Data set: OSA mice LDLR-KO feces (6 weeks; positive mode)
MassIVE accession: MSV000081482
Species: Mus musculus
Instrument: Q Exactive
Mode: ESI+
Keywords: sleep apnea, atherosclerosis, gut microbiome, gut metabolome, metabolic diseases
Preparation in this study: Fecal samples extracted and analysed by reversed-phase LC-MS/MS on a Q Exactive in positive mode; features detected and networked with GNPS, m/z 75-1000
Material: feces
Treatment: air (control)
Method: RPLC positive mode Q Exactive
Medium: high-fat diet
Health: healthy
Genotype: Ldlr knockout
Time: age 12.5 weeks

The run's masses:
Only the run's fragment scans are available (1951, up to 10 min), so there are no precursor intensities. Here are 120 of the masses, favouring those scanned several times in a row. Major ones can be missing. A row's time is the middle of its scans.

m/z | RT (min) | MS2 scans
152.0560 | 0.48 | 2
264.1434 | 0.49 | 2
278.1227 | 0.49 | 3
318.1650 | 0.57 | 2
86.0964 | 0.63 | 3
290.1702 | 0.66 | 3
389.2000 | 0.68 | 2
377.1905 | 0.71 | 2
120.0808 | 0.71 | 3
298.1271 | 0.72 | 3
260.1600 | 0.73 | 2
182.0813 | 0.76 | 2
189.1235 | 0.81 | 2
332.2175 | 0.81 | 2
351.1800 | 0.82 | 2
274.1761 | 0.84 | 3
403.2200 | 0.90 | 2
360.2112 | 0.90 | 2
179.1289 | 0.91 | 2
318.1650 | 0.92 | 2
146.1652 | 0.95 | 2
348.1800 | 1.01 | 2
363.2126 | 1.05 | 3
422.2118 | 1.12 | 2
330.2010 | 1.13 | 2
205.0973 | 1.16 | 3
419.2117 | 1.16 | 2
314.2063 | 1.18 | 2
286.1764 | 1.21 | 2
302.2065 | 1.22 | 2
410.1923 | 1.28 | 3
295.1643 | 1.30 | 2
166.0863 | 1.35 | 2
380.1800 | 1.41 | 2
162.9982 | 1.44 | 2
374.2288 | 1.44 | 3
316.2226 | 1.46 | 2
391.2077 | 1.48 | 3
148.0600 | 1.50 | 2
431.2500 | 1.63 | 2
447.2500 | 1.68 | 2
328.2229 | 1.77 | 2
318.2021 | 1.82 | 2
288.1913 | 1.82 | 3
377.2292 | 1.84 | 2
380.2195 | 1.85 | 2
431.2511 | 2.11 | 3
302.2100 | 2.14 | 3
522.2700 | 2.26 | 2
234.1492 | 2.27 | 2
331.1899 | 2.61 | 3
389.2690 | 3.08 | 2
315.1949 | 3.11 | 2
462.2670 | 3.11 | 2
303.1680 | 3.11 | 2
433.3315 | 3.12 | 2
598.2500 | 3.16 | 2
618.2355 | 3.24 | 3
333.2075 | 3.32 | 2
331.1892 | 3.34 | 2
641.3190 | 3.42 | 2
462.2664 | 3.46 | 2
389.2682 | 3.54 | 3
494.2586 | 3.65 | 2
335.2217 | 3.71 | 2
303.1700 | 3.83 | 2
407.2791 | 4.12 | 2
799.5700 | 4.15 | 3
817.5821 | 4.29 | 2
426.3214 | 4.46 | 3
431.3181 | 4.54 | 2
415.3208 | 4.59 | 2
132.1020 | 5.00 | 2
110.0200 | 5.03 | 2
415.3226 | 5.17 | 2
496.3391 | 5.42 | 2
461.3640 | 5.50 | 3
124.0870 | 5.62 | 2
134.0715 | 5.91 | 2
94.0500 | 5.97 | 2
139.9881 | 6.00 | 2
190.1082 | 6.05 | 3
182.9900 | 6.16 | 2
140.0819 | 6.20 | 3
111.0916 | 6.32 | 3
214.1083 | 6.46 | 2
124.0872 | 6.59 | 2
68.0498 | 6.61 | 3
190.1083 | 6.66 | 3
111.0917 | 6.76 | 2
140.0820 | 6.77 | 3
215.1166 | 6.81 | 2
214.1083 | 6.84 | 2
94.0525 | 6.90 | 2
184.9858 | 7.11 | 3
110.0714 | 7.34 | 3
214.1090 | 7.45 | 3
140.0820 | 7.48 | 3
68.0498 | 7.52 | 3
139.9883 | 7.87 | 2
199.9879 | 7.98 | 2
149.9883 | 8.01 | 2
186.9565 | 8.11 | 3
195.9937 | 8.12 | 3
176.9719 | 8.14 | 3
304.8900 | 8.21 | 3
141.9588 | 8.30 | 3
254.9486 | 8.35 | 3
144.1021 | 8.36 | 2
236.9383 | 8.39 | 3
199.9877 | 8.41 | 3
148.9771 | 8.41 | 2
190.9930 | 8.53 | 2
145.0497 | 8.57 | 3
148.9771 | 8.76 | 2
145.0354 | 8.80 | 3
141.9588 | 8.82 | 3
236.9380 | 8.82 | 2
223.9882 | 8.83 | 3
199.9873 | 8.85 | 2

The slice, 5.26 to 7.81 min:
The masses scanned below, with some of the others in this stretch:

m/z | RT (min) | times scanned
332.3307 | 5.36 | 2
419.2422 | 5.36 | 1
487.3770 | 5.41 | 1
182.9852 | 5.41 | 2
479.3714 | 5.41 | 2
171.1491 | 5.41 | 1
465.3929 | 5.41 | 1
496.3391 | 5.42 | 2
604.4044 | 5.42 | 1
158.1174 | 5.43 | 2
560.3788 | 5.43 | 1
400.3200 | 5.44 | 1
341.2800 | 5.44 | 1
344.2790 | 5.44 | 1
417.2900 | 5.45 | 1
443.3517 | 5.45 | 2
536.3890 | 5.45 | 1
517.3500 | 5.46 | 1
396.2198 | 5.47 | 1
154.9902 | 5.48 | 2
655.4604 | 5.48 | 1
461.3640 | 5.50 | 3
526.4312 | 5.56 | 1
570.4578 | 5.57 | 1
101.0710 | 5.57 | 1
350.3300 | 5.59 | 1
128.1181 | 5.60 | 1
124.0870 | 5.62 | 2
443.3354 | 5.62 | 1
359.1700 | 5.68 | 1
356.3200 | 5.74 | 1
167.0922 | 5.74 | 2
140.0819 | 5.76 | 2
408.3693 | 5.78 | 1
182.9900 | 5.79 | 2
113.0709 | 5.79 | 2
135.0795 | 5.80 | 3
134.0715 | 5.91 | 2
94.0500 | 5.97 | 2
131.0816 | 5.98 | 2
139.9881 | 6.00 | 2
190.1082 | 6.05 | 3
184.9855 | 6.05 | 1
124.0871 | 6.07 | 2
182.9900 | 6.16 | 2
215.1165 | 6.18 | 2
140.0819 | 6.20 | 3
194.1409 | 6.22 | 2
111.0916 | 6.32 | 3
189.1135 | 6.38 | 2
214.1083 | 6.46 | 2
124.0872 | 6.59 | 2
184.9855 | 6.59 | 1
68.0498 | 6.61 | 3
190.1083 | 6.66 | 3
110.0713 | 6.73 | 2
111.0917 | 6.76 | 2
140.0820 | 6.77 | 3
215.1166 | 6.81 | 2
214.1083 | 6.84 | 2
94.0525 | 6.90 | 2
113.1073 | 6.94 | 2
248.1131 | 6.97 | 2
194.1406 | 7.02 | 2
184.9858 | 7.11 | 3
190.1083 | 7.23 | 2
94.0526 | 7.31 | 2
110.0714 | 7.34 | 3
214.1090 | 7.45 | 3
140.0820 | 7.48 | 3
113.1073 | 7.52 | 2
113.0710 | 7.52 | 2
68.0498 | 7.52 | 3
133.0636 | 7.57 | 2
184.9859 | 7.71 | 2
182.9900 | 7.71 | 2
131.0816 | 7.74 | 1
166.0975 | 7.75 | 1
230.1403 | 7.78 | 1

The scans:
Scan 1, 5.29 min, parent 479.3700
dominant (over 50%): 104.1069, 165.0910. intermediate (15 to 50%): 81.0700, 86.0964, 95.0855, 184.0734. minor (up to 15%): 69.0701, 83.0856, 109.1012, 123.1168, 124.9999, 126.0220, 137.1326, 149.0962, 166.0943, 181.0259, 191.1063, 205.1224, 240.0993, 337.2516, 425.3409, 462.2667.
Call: Small ions: 137.1326 C10H17+, 123.1168 C9H15+, 109.1012 C8H13+, 104.1069 C5H14NO+, 95.0855 C7H11+, 86.0964 C5H12N+, 83.0856 C6H11+, 81.0700 C6H9+, 69.0701 C5H9+.

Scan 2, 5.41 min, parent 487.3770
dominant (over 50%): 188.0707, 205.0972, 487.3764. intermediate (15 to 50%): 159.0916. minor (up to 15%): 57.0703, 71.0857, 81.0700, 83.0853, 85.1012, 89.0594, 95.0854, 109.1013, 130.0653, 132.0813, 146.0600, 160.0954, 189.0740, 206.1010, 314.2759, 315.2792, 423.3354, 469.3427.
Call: Small ions: 159.0916 C10H11N2+, 130.0653 C9H8N+.

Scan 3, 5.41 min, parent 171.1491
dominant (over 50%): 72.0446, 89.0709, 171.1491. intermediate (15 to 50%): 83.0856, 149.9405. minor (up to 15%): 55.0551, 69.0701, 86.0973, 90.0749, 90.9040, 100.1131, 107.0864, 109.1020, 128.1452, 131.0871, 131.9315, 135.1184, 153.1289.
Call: Tentatively 3-Cyclohexyl-1,1-dimethylurea, CN(C)C(=O)NC1CCCCC1 or a related isomer (C9H18N2O, [M+H]+). (p = 0.55).
Peaks: 55.0551: C4H7+ (C5H12N2O lost); 69.0701: C5H9+ (C4H10N2O lost); 72.0446: C3H6NO+ (C6H13N lost); 83.0856: C6H11+ (C3H8N2O lost); 86.0973: C5H12N+ (C4H7NO lost); 89.0709: C3H9N2O+ (C6H10 lost); 100.1131: C6H14N+ (C3H5NO lost); 171.1491: C9H19N2O+ precursor
Ranked candidates for C9H18N2O [M+H]+: 3-Cyclohexyl-1,1-dimethylurea, CN(C)C(=O)NC1CCCCC1, p=41%; none of these, p=59%

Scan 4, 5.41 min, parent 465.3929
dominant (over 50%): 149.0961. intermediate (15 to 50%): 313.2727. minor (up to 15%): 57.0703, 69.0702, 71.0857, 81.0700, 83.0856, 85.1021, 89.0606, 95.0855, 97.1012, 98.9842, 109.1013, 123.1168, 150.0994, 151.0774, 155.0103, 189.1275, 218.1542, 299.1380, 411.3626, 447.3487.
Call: Formula candidates: C29H53O4+, score 0.53. The first would be C29H52O4 as [M+H]+. Assuming C29H53O4+: fragments: 411.3626 C29H47O+, 313.2727 C19H37O3+, 149.0961 C10H13O+, 109.1013 C8H13+, 95.0855 C7H11+, 81.0700 C6H9+, 71.0857 C5H11+, 57.0703 C4H9+.

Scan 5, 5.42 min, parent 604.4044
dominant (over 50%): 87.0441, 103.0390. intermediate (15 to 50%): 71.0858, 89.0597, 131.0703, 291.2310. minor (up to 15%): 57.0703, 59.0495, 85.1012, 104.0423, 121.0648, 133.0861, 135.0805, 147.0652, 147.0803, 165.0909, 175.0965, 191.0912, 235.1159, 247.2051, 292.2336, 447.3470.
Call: Tentatively CCCCCCCCCc1ccc(OCCOCCOCCOCCOCCOCCOCCOCC(=O)O)cc1 or a related isomer (C31H54O10, [M+NH4]+). (p = 0.52).
Peaks: 57.0703: C4H9+; 59.0495: C3H7O+; 71.0858: C5H11+; 85.1012: C6H13+; 87.0441: C4H7O2+; 89.0597: C4H9O2+; 103.0390: C4H7O3+; 121.0648: C8H9O+; 131.0703: C6H11O3+; 133.0861: C6H13O3+; 135.0805: C9H11O+; 147.0652: C6H11O4+; 147.0803: C10H11O+; 165.0909: C10H13O2+; 175.0965: C8H15O4+; 191.0912: C8H15O5+; 247.2051: C17H27O+; 291.2310: C19H31O2+; 447.3470: C28H47O4+
Ranked candidates for C31H54O10 [M+NH4]+: CCCCCCCCCc1ccc(OCCOCCOCCOCCOCCOCCOCCOCC(=O)O)cc1, p=39%; CCC(C)CCC(CC)c1ccc(OCCOCCOCCOCCOCCOCCOCCOCC(=O)O)cc1, p=5%; CCCCCCC(C)(C)c1ccc(OCCOCCOCCOCCOCCOCCOCCOCC(=O)O)cc1 (in silico), p=3%; none of these, p=53%

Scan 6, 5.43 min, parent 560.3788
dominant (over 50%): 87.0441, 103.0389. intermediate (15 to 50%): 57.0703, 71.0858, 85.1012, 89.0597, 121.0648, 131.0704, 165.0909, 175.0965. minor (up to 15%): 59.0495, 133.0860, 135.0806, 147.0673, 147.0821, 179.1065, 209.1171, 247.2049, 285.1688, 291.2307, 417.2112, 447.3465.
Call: Tentatively CCCCCCCCCc1ccc(OCCOCCOCCOCCOCCOCCOCC(=O)O)cc1 or a related isomer (C29H50O9, [M+NH4]+). (p = 0.52).
Peaks: 57.0703: C4H9+; 59.0495: C3H7O+; 71.0858: C5H11+; 85.1012: C6H13+; 87.0441: C4H7O2+; 89.0597: C4H9O2+; 103.0389: C4H7O3+; 121.0648: C8H9O+; 131.0704: C6H11O3+; 133.0860: C6H13O3+; 135.0806: C9H11O+; 165.0909: C10H13O2+; 175.0965: C8H15O4+; 179.1065: C11H15O2+; 209.1171: C12H17O3+; 247.2049: C17H27O+; 285.1688: C15H25O5+; 291.2307: C19H31O2+; 417.2112: C20H33O9+ (C9H21N lost); 447.3465: C28H47O4+
Ranked candidates for C29H50O9 [M+NH4]+: CCCCCCCCCc1ccc(OCCOCCOCCOCCOCCOCCOCC(=O)O)cc1, p=36%; CCC(C)CCC(CC)c1ccc(OCCOCCOCCOCCOCCOCCOCC(=O)O)cc1, p=8%; none of these, p=56%

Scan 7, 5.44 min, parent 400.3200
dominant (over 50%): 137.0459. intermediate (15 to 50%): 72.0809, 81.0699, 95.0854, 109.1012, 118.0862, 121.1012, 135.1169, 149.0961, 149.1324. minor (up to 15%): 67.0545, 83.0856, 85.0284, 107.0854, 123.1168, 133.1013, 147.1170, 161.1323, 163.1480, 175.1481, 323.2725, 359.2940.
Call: Ion formula probably C26H42NO2+. (p = 0.58).
Peaks: 67.0545: C5H7+; 72.0809: C4H10N+; 81.0699: C6H9+; 83.0856: C6H11+; 85.0284: C4H5O2+; 95.0854: C7H11+; 107.0854: C8H11+; 109.1012: C8H13+; 118.0862: C5H12NO2+; 121.1012: C9H13+; 123.1168: C9H15+; 133.1013: C10H13+; 135.1169: C10H15+; 147.1170: C11H15+; 149.0961: C10H13O+; 149.1324: C11H17+; 161.1323: C12H17+; 163.1480: C12H19+; 175.1481: C13H19+; 323.2725: C24H35+ (C2H7NO2 lost); 359.2940: C24H39O2+ (C2H3N lost)

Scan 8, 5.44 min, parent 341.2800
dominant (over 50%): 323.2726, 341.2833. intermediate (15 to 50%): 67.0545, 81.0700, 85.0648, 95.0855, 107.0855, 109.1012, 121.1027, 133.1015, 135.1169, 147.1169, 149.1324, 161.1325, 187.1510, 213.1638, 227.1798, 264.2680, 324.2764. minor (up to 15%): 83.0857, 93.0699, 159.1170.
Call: Small ions: 161.1325 C12H17+, 149.1324 C11H17+, 147.1169 C11H15+, 135.1169 C10H15+, 133.1015 C10H13+, 109.1012 C8H13+, 107.0855 C8H11+, 95.0855 C7H11+, 93.0699 C7H9+, 83.0857 C6H11+, 81.0700 C6H9+, 67.0545 C5H7+.

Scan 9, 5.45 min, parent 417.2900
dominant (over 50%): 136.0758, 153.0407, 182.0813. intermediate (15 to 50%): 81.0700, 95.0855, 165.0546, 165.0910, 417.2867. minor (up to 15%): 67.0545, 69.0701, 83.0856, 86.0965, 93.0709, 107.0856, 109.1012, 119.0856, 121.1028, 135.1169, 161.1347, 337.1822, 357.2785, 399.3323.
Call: Small ions: 135.1169 C10H15+, 119.0856 C9H11+, 109.1012 C8H13+, 107.0856 C8H11+, 95.0855 C7H11+, 93.0709 C7H9+, 86.0965 C5H12N+, 83.0856 C6H11+, 81.0700 C6H9+, 69.0701 C5H9+, 67.0545 C5H7+.

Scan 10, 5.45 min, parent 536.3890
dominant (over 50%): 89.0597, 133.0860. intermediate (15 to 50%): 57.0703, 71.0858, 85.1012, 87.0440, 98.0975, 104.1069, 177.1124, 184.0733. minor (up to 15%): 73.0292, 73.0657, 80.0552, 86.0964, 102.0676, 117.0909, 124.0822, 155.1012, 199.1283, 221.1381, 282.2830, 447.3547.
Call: Small ions: 104.1069 C5H14NO+, 98.0975 C6H12N+, 89.0597 C4H9O2+, 87.0440 C4H7O2+, 86.0964 C5H12N+, 85.1012 C6H13+, 73.0657 C4H9O+, 73.0292 C3H5O2+, 71.0858 C5H11+, 57.0703 C4H9+.

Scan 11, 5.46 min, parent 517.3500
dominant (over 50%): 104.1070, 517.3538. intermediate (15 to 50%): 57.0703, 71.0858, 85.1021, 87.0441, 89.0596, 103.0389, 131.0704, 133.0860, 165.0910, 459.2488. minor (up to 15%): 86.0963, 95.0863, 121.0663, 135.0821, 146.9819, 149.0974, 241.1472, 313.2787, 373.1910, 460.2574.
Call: Small ions: 104.1070 C5H14NO+, 103.0389 C4H7O3+, 95.0863 C7H11+, 89.0596 C4H9O2+, 87.0441 C4H7O2+, 86.0963 C5H12N+, 85.1021 C6H13+, 71.0858 C5H11+, 57.0703 C4H9+.

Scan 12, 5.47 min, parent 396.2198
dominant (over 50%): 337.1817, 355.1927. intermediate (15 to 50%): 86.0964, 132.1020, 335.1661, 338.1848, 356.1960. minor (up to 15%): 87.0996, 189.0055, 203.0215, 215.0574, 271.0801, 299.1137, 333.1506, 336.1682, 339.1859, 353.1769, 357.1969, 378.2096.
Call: Formula candidates: C21H34NO4S+, score 0.67. The first would be C21H33NO4S as [M+H]+. Assuming C21H34NO4S+: assigned product ions: 355.1927 C19H31O4S+, 353.1769 C19H29O4S+, 337.1817 C19H29O3S+, 335.1661 C19H27O3S+, 333.1506 C19H25O3S+, 132.1020 C6H14NO2+, 86.0964 C5H12N+.

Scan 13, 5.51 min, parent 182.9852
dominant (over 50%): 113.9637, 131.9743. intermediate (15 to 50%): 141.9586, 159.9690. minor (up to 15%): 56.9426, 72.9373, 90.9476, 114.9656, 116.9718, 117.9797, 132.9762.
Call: Likely inorganic or metal-containing ion. (p = 0.80)

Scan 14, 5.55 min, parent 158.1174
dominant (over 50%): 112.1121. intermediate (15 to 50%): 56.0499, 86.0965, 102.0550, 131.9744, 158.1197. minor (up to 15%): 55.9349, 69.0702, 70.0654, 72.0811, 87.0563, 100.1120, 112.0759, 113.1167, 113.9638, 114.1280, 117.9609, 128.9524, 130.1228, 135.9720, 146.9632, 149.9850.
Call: Likely formula C8H15NO2 ([M+H]+, ion C8H16NO2+). (p = 0.87).
Peaks: 56.0499: C3H6N+ (C5H10O2 lost); 69.0702: C5H9+ (C3H7NO2 lost); 70.0654: C4H8N+ (C4H8O2 lost); 72.0811: C4H10N+ (C4H6O2 lost); 86.0965: C5H12N+ (C3H4O2 lost); 100.1120: C6H14N+ (C2H2O2 lost); 102.0550: C4H8NO2+ (C4H8 lost); 112.0759: C6H10NO+ (C2H6O lost); 112.1121: C7H14N+ (CH2O2 lost); 114.1280: C7H16N+ (CO2 lost); 130.1228: C7H16NO+ (CO lost)
Ranked candidates for C8H15NO2 [M+H]+: 2-methyl-4-(2-methylpropyl)-1,3-oxazolidin-5-one, CC(C)CC1NC(C)OC1=O, p=9%; 2-(ethenylamino)-4-methylpentanoic acid, C=CNC(CC(C)C)C(=O)O, p=5%; none of these, p=86%

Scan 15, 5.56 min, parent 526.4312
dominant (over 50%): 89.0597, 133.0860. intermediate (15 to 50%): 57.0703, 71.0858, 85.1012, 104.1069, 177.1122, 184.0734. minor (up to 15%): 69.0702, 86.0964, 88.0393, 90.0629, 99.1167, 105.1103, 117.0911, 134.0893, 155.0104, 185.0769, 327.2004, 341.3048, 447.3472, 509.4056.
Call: Tentatively CCCCCCCCCCCCCOCCOCCOCCOCCOCCOCCOCCO or a related isomer (C27H56O8, [M+NH4]+). (p = 0.66). Class: Organooxygen compounds.
Peaks: 57.0703: C4H9+; 69.0702: C5H9+; 71.0858: C5H11+; 85.1012: C6H13+; 99.1167: C7H15+; 117.0911: C6H13O2+; 327.2004: C14H31O8+ (C13H29N lost); 509.4056: C27H57O8+ (NH3 lost)

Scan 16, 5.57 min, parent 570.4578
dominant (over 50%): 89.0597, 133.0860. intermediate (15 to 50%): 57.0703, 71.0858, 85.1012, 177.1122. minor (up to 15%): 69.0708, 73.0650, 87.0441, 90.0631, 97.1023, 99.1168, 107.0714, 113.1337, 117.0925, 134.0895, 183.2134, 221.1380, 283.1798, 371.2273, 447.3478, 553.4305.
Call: Tentatively CCCCCCCCCCCCCOCCOCCOCCOCCOCCOCCOCCOCCO or a related isomer (C29H60O9, [M+NH4]+). (p = 0.52).
Peaks: 57.0703: C4H9+; 71.0858: C5H11+; 73.0650: C4H9O+; 85.1012: C6H13+; 87.0441: C4H7O2+; 89.0597: C4H9O2+; 99.1168: C7H15+; 133.0860: C6H13O3+; 177.1122: C8H17O4+; 371.2273: C16H35O9+ (C13H29N lost)
Ranked candidates for C29H60O9 [M+NH4]+: CCCCCCCCCCCCCOCCOCCOCCOCCOCCOCCOCCOCCO, p=41%; CC(C)CCCCCCCCCCOCCOCCOCCOCCOCCOCCOCCOCCO, p=10%; none of these, p=49%

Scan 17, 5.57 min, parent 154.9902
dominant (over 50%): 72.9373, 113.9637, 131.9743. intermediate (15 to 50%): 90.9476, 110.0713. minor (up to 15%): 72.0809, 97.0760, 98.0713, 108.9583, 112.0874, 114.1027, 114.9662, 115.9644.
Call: Likely inorganic or metal-containing ion. (p = 0.80)

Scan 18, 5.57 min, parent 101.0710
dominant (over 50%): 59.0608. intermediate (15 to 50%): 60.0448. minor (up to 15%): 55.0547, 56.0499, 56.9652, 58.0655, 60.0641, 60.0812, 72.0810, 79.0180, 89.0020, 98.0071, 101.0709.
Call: Likely formula C4H8N2O ([M+H]+, ion C4H9N2O+). (p = 0.79).
Peaks: 56.0499: C3H6N+ (CH3NO lost); 59.0608: C2H7N2+ (C2H2O lost); 60.0448: C2H6NO+ (C2H3N lost); 101.0709: C4H9N2O+ precursor
Ranked candidates for C4H8N2O [M+H]+: N-(1-aminoethenyl)acetamide, C=C(N)NC(C)=O, p=19%; N-(methyliminomethyl)acetamide, CN=CNC(C)=O, p=7%; none of these, p=74%

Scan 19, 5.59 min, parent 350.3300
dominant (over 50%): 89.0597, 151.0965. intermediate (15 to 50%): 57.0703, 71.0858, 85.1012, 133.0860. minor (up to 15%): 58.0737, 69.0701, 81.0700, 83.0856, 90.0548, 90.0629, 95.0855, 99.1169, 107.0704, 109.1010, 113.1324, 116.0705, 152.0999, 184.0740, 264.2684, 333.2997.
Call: Small ions: 89.0597 C4H9O2+, 85.1012 C6H13+, 71.0858 C5H11+, 57.0703 C4H9+.

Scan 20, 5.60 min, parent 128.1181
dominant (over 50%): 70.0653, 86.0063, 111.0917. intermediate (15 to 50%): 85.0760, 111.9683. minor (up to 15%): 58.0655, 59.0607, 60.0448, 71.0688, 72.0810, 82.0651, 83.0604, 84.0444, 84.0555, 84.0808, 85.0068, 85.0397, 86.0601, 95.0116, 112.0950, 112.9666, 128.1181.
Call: Likely formula C6H13N3 ([M+H]+, ion C6H14N3+). (p = 0.80).
Peaks: 59.0607: C2H7N2+ (C4H7N lost); 70.0653: C4H8N+ (C2H6N2 lost); 72.0810: C4H10N+ (C2H4N2 lost); 82.0651: C5H8N+ (CH6N2 lost); 83.0604: C4H7N2+ (C2H7N lost); 84.0808: C5H10N+ (CH4N2 lost); 85.0760: C4H9N2+ (C2H5N lost); 111.0917: C6H11N2+ (NH3 lost); 128.1181: C6H14N3+ precursor

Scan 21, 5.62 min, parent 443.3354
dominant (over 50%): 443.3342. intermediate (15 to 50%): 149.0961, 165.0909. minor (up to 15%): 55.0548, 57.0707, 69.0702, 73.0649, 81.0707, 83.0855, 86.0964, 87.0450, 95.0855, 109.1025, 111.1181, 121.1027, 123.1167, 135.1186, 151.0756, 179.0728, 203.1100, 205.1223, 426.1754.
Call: Ion formula probably C23H48NaO6+. This ion alone may not settle the call. (p = 0.60).
Peaks: 55.0548: C4H7+; 57.0707: C4H9+; 69.0702: C5H9+; 73.0649: C4H9O+; 81.0707: C6H9+; 83.0855: C6H11+; 87.0450: C4H7O2+; 95.0855: C7H11+; 123.1167: C9H15+; 149.0961: C10H13O+; 151.0756: C9H11O2+; 165.0909: C10H13O2+; 443.3342: C23H48NaO6+ precursor

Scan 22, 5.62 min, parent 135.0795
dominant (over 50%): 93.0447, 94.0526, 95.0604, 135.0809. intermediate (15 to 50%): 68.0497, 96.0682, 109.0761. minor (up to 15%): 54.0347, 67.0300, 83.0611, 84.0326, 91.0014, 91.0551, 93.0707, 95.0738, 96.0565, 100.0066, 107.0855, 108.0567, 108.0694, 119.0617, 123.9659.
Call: Composition C9H11O+; not identified further. A better scan would help confirm this. Some main peaks are unassigned, so the spectrum may be mixed.

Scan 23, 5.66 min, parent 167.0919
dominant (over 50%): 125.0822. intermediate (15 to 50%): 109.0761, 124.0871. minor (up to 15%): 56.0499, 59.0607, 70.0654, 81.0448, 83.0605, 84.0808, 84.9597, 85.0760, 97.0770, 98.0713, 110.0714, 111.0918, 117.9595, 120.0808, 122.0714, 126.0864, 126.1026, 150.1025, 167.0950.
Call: Likely formula C7H10N4O ([M+H]+, ion C7H11N4O+). (p = 0.88).
Peaks: 56.0499: C3H6N+ (C4H5N3O lost); 59.0607: C2H7N2+ (C5H4N2O lost); 70.0654: C4H8N+ (C3H3N3O lost); 81.0448: C4H5N2+ (C3H6N2O lost); 83.0605: C4H7N2+ (C3H4N2O lost); 84.0808: C5H10N+ (C2HN3O lost); 85.0760: C4H9N2+ (C3H2N2O lost); 97.0770: C5H9N2+ (C2H2N2O lost); 98.0713: C4H8N3+ (C3H3NO lost); 109.0761: C6H9N2+ (CH2N2O lost); 110.0714: C5H8N3+ (C2H3NO lost); 111.0918: C6H11N2+ (CN2O lost); 122.0714: C6H8N3+ (CH3NO lost); 124.0871: C6H10N3+ (HNCO lost); 125.0822: C5H9N4+ (C2H2O lost)
Ranked candidates for C7H10N4O [M+H]+: CC(=O)Nc1nc(C)nc(C)n1 (in silico), p=9%; CC(=O)Nc1nnc(C)c(C)n1 (in silico), p=5%; N-(4-amino-2-methylpyrimidin-5-yl)acetamide, CC(=O)Nc1cnc(C)nc1N, p=4%; none of these, p=82%

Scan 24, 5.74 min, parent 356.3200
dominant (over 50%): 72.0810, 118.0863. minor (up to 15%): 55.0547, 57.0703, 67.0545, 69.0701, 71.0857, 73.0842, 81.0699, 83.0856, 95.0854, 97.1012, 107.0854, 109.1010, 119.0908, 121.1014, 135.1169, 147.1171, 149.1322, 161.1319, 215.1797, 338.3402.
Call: Small ions: 118.0863 C5H12NO2+, 109.1010 C8H13+, 95.0854 C7H11+, 81.0699 C6H9+, 72.0810 C4H10N+, 71.0857 C5H11+, 57.0703 C4H9+.

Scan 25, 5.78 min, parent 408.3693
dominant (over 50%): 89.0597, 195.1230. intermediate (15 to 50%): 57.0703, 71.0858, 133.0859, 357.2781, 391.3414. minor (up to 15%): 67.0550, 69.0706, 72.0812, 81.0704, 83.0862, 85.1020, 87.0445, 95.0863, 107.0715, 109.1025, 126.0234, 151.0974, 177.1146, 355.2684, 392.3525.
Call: Tentatively 2-[2-[2-(2-tetradecoxyethoxy)ethoxy]ethoxy]ethanol, CCCCCCCCCCCCCCOCCOCCOCCOCCO or a related isomer (C22H46O5, [M+NH4]+). (p = 0.60).
Peaks: 57.0703: C4H9+; 69.0706: C5H9+; 71.0858: C5H11+; 81.0704: C6H9+; 83.0862: C6H11+; 85.1020: C6H13+; 87.0445: C4H7O2+; 95.0863: C7H11+; 151.0974: C6H15O4+; 195.1230: C8H19O5+; 391.3414: C22H47O5+ (NH3 lost)

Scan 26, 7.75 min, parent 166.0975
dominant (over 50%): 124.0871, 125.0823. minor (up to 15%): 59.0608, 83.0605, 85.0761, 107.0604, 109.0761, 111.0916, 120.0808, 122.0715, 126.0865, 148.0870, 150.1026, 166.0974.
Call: Likely formula C8H11N3O ([M+H]+, ion C8H12N3O+).

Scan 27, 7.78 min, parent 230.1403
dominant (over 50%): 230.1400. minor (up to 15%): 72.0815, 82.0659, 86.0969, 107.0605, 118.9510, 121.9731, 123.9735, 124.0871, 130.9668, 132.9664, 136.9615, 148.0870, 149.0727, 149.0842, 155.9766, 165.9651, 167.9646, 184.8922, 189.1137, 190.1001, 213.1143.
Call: Composition C12H16N5+; not identified further. A better scan would help confirm this. (p = 0.91).
Peaks: 72.0815: C4H10N+ (C8H6N4 lost); 82.0659: C5H8N+ (C7H8N4 lost); 86.0969: C5H12N+ (C7H4N4 lost); 107.0605: C6H7N2+ (C6H9N3 lost); 124.0871: C6H10N3+ (C6H6N2 lost); 148.0870: C8H10N3+ (C4H6N2 lost); 189.1137: C10H13N4+ (C2H3N lost); 213.1143: C12H13N4+ (NH3 lost); 230.1400: C12H16N5+ precursor

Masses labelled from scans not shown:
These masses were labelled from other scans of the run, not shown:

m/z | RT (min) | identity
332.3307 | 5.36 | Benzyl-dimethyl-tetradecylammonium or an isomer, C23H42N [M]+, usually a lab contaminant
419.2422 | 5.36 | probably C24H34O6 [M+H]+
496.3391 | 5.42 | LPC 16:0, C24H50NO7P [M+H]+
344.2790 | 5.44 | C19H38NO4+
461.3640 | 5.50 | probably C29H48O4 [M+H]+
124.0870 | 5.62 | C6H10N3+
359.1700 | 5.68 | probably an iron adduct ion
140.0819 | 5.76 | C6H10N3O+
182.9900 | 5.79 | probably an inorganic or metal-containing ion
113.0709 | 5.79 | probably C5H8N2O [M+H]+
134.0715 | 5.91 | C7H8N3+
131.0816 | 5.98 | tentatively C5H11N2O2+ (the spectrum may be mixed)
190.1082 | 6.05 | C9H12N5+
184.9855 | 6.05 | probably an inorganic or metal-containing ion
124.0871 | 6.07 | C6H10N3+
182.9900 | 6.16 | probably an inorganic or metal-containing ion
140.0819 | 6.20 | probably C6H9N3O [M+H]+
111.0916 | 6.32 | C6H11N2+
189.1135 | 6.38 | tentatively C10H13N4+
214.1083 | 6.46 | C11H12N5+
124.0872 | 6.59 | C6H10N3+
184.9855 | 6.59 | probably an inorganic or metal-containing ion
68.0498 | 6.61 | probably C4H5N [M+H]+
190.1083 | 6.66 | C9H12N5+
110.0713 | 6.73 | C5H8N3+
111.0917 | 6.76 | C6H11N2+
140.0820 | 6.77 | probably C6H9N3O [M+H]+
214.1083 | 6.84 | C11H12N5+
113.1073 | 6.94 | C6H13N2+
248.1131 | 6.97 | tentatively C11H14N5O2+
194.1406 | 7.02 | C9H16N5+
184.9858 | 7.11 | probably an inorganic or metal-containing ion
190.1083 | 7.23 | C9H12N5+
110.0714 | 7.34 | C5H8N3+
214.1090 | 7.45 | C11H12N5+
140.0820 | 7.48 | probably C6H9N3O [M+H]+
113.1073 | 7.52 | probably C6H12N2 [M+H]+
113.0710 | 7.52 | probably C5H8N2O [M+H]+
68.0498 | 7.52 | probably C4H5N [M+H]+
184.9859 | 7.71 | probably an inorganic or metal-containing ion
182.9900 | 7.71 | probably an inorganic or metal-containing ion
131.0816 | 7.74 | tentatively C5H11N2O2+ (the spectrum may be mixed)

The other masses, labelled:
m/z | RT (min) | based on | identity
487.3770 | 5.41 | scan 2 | unlabelled
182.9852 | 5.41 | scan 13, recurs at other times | probably an inorganic or metal-containing ion (perhaps background, or a peak's tail)
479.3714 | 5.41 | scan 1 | unlabelled
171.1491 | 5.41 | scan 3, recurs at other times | tentatively 3-Cyclohexyl-1,1-dimethylurea or an isomer, C9H18N2O [M+H]+ (perhaps background, or a peak's tail)
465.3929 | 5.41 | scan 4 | unlabelled
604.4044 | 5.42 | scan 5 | tentatively CCCCCCCCCc1ccc(OCCOCCOCCOCCOCCOCCOCCOCC(=O)O)cc1 or an isomer, C31H54O10 [M+NH4]+, usually a lab contaminant
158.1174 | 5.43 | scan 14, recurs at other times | probably C8H15NO2 [M+H]+ (perhaps background, or a peak's tail)
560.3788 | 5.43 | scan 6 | tentatively CCCCCCCCCc1ccc(OCCOCCOCCOCCOCCOCCOCC(=O)O)cc1 or an isomer, C29H50O9 [M+NH4]+, usually a lab contaminant
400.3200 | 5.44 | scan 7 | tentatively C26H42NO2+
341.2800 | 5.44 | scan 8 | unlabelled
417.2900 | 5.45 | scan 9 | unlabelled
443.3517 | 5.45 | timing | probably [M+H-H2O]+ of the molecule that gives 461.3640 (C29H48O4)
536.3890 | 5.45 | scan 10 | unlabelled
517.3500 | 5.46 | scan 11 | unlabelled
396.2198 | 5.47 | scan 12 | unlabelled
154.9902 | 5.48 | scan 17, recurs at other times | probably an inorganic or metal-containing ion (perhaps background, or a peak's tail)
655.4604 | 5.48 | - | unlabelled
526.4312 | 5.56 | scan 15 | tentatively CCCCCCCCCCCCCOCCOCCOCCOCCOCCOCCOCCO or an isomer, C27H56O8 [M+NH4]+, usually a lab contaminant
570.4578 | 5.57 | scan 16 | tentatively CCCCCCCCCCCCCOCCOCCOCCOCCOCCOCCOCCOCCO or an isomer, C29H60O9 [M+NH4]+, usually a lab contaminant
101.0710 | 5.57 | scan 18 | probably C4H8N2O [M+H]+
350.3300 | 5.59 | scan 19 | unlabelled
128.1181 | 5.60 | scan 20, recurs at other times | probably C6H13N3 [M+H]+ (perhaps background, or a peak's tail)
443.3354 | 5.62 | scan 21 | tentatively C23H48NaO6+
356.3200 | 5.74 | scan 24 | unlabelled
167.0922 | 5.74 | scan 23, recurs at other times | probably C7H10N4O [M+H]+ (perhaps background, or a peak's tail)
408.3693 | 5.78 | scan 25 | tentatively 2-[2-[2-(2-tetradecoxyethoxy)ethoxy]ethoxy]ethanol or an isomer, C22H46O5 [M+NH4]+, usually a lab contaminant
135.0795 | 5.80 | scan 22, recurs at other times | probably C9H11O+ (the spectrum may be mixed) (perhaps background, or a peak's tail)
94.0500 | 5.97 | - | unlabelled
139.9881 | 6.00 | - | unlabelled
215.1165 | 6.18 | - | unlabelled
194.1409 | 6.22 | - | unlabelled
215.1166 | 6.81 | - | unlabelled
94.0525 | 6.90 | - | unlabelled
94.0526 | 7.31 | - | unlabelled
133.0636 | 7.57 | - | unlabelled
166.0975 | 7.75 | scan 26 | probably C8H11N3O [M+H]+
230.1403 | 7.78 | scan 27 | probably C12H16N5+

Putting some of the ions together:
- At 5.50 min, 2 masses probably come from one molecule, C29H48O4: 461.3640 [M+H]+ and 443.3517 [M+H-H2O]+.